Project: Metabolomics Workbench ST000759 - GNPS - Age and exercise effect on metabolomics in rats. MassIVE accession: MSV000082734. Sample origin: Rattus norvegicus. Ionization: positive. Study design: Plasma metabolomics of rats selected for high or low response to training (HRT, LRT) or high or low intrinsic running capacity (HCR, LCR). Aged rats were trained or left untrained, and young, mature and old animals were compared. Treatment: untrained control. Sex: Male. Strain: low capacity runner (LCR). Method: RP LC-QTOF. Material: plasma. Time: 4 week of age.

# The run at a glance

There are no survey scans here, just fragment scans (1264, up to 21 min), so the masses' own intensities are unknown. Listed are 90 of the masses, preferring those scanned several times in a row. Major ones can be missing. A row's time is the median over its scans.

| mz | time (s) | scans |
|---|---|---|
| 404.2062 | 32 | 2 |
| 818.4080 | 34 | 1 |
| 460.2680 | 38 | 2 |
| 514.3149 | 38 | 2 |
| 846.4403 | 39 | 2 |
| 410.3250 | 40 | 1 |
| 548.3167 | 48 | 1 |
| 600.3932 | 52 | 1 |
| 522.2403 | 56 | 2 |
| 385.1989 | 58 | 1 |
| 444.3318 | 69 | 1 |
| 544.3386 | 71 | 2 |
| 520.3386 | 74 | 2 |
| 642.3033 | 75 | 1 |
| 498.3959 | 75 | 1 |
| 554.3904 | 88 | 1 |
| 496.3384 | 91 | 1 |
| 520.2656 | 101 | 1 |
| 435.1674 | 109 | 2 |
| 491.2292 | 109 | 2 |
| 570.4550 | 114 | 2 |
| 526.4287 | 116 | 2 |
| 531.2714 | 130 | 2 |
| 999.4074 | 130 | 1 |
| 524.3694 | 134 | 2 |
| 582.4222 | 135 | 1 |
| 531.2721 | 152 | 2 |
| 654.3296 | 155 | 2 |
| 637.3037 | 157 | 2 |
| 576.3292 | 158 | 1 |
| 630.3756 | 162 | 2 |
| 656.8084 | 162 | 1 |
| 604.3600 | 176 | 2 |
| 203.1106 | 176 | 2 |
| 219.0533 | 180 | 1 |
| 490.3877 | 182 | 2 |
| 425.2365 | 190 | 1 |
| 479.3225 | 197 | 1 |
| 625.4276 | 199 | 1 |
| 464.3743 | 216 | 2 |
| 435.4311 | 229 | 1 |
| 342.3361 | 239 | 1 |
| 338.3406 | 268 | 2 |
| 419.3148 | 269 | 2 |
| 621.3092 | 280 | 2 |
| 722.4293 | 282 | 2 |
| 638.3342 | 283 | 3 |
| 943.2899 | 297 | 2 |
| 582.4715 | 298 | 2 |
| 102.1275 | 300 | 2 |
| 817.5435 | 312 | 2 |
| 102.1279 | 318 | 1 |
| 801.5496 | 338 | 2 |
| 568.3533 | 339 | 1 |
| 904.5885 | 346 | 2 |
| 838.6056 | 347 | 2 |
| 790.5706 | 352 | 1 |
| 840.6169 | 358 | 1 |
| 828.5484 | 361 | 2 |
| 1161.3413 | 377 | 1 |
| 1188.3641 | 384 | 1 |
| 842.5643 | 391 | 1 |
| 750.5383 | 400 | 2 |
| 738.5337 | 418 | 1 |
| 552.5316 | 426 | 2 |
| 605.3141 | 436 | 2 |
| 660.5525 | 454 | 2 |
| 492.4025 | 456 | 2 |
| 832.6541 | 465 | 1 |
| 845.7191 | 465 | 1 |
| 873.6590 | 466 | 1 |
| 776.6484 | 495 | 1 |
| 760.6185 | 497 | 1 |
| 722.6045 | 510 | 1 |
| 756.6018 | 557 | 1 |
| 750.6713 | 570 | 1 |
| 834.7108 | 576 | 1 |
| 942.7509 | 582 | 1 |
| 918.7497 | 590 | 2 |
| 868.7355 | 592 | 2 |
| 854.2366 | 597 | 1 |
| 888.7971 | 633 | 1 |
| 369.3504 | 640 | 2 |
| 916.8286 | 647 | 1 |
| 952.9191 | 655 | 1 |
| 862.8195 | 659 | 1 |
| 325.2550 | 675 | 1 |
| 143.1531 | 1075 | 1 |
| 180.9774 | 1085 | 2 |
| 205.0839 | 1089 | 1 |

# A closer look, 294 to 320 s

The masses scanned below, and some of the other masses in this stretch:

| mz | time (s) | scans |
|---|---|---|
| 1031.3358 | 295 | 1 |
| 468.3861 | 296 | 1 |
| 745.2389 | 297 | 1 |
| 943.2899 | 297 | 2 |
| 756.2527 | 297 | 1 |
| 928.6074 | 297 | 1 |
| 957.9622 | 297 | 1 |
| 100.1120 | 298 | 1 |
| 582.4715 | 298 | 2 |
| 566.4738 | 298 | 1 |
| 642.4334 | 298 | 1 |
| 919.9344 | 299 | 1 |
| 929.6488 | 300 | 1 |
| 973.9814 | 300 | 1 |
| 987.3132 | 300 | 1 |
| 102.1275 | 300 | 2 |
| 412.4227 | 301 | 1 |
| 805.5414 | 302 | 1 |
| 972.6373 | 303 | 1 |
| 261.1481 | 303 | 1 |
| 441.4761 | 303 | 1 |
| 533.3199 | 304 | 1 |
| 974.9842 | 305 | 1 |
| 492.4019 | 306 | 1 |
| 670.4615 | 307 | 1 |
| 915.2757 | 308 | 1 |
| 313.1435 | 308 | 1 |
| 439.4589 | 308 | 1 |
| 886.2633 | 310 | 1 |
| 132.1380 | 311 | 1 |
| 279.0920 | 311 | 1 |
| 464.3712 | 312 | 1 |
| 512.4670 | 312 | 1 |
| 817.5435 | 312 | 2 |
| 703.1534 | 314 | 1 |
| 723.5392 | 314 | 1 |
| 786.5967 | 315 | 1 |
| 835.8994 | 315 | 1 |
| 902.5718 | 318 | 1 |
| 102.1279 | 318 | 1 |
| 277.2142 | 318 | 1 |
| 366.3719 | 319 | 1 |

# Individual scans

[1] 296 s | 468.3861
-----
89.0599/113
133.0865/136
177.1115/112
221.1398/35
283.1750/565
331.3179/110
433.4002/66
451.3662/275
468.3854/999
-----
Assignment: Fragments with one fitting formula: 133.0865 C6H13O3+, 89.0599 C4H9O2+. Commonly read as 133.0865 (polyethylene glycol unit), 89.0599 (polyethylene glycol unit), though other structures fit.

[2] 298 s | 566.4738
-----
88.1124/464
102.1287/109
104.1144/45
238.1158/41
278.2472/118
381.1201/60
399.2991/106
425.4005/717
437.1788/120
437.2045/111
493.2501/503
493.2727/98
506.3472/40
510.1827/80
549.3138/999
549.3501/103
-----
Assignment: Fragments with one fitting formula: 102.1287 C6H16N+, 88.1124 C5H14N+.

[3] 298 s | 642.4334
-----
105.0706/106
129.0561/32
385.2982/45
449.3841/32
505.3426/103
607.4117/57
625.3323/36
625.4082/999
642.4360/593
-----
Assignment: Ion formula probably C38H60NO7+.
Assigned peaks:
105.0706 = C8H9+
505.3426 = C29H47NO6+•
625.4082 = C38H57O7+ (NH3 lost)
642.4360 = C38H60NO7+ precursor
Chance of each structure for C38H56O7 [M+NH4]+:
CCCCCCCCCCCCCCCC(=O)OCC(O)C1OC(c2ccc(C)cc2)OC2COC(c3ccc(C)cc3)OC21 (in silico): 0.10
other: 0.90

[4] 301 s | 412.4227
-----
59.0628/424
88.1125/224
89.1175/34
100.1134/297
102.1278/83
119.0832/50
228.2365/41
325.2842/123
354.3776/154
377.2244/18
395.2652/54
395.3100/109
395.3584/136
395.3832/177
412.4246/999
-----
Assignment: Fragments with one fitting formula: 102.1278 C6H16N+, 88.1125 C5H14N+.

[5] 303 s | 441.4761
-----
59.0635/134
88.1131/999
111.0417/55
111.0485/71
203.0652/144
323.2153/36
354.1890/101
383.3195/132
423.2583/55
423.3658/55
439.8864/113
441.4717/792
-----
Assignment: Formula candidates: C28H61N2O+, score 0.08. Fragments with one fitting formula: 88.1131 C5H14N+.

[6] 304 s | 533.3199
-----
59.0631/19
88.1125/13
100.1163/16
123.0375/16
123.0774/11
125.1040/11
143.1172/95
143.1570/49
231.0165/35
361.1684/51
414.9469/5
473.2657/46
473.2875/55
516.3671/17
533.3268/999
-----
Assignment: Ion formula probably C29H50KO6+. This ion alone may not settle the call.

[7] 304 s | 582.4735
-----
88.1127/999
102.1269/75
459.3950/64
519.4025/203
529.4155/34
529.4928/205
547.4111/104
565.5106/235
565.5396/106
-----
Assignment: Fragments with one fitting formula: 102.1269 C6H16N+, 88.1127 C5H14N+.

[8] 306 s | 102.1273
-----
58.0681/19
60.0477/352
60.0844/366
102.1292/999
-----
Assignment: Ion formula probably C6H16N+.

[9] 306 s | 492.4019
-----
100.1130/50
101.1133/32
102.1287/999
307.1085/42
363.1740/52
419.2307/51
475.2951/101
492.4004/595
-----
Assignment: Formula candidates: C30H54NO4+, score 0.44. Fragments with one fitting formula: 102.1287 C6H16N+.

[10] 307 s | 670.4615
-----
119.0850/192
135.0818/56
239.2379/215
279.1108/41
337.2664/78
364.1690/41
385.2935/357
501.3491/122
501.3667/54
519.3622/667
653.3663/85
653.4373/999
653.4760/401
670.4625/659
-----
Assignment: Precursor loses NH3 to 653.4373. Fragments with one fitting formula: 119.0850 C9H11+.

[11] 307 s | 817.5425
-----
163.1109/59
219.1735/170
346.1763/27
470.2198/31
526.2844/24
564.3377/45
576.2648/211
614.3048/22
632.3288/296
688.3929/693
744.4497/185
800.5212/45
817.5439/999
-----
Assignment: Ion formula probably C48H73N4O7+. A better scan would help confirm this.
Assigned peaks:
163.1109 = C11H15O+
219.1735 = C15H23O+
632.3288 = C36H46N3O7+ (C12H27N lost)
688.3929 = C40H54N3O7+ (C8H19N lost)
800.5212 = C48H70N3O7+ (NH3 lost)
817.5439 = C48H73N4O7+ precursor

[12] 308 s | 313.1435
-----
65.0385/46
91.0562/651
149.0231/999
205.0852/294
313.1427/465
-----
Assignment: Likely Benzyl butyl phthalate, CCCCOC(=O)c1ccccc1C(=O)OCc1ccccc1 or a close isomer (C19H20O4, [M+H]+). Likely class: Benzene and substituted derivatives.
Assigned peaks:
65.0385 = C5H5+
149.0231 = C8H5O3+ (C11H16O lost)
205.0852 = C12H13O3+ (C7H8O lost)
313.1427 = C19H21O4+ precursor
Chance of each structure for C19H20O4 [M+H]+:
Benzyl butyl phthalate, CCCCOC(=O)c1ccccc1C(=O)OCc1ccccc1: 0.45
other: 0.55

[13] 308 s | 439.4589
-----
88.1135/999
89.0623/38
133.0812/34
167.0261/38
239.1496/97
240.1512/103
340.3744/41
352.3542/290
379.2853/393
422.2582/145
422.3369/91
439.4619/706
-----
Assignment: Ion formula probably C28H59N2O+. A better scan would help confirm this.

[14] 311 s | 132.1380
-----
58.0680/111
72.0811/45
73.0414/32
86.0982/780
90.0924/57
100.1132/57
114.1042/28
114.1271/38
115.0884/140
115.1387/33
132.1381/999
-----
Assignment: Ion formula probably C7H18NO+. The call may need more than this one scan. Some main peaks are unassigned, so the spectrum may be mixed.

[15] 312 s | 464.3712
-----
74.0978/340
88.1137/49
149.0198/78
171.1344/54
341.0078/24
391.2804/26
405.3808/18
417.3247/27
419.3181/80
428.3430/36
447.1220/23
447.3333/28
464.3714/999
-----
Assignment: Ion formula probably C28H50NO4+. A better scan would help confirm this.

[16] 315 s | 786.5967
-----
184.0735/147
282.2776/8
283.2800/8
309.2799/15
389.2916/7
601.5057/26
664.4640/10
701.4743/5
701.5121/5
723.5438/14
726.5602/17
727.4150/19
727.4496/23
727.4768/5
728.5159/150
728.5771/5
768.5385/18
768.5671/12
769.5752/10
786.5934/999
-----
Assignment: PC 36:2, C44H84NO8P, [M+H]+; phosphatidylcholine by its class-specific fragments.
Assigned peaks:
184.0735 = C5H15NO4P+
282.2776 = C18H36NO+
309.2799 = C20H37O2+
726.5602 = C42H79O7P+•
769.5752 = C44H82O8P+ (NH3 lost)
786.5934 = C44H85NO8P+ precursor

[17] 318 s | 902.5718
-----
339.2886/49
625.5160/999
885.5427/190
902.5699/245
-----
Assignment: Likely formula C47H81O13P ([M+NH4]+, ion C47H85NO13P+). Likely class: Glycerophospholipids.
Assigned peaks:
339.2886 = C21H39O3+
885.5427 = C47H82O13P+ (NH3 lost)
902.5699 = C47H85NO13P+ precursor

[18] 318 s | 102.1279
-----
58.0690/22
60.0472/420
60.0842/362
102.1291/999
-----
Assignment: Ion formula probably C6H16N+.

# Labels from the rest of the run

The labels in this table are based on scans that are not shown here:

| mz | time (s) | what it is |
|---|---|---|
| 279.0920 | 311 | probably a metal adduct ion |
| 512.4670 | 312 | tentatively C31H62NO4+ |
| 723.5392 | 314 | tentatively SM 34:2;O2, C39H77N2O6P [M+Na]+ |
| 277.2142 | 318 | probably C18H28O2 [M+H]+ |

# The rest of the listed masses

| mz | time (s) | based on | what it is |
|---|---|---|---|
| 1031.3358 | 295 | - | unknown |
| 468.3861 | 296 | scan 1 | unknown |
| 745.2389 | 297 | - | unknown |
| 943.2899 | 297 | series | probably a PEG-type polymer or detergent, one of a series with steps of C2H4O |
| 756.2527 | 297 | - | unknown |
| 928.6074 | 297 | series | probably a PEG-type polymer or detergent, one of a series with steps of C2H4O |
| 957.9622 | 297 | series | probably a PEG-type polymer or detergent, one of a series with steps of C2H4O |
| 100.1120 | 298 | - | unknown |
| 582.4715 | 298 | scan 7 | unknown |
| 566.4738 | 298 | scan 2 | unknown |
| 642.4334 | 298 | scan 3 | tentatively C38H60NO7+ |
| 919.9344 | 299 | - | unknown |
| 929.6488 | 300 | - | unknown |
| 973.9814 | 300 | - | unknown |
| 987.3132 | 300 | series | probably a PEG-type polymer or detergent, one of a series with steps of C2H4O |
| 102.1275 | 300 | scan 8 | tentatively C6H16N+ |
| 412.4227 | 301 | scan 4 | unknown |
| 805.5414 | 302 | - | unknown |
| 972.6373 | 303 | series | probably a PEG-type polymer or detergent, one of a series with steps of C2H4O |
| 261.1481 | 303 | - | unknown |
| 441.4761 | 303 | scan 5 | unknown |
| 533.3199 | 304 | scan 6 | tentatively C29H50KO6+ |
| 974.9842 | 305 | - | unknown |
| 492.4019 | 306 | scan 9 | unknown |
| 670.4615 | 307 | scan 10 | unknown |
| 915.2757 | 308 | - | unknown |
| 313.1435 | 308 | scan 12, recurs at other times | likely Benzyl butyl phthalate or an isomer, C19H20O4 [M+H]+, usually a lab contaminant (perhaps background, or a peak's tail) |
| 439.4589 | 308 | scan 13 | tentatively C28H59N2O+ |
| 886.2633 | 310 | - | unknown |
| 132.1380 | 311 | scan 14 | tentatively C7H18NO+ (the spectrum may be mixed) |
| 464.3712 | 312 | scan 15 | tentatively C28H50NO4+ |
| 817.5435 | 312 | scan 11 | tentatively C48H73N4O7+ |
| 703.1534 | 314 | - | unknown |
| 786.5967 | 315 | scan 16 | PC 36:2, C44H84NO8P [M+H]+ |
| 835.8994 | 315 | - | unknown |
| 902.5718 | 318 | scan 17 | probably C47H81O13P [M+NH4]+ |
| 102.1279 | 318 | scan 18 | tentatively C6H16N+ |
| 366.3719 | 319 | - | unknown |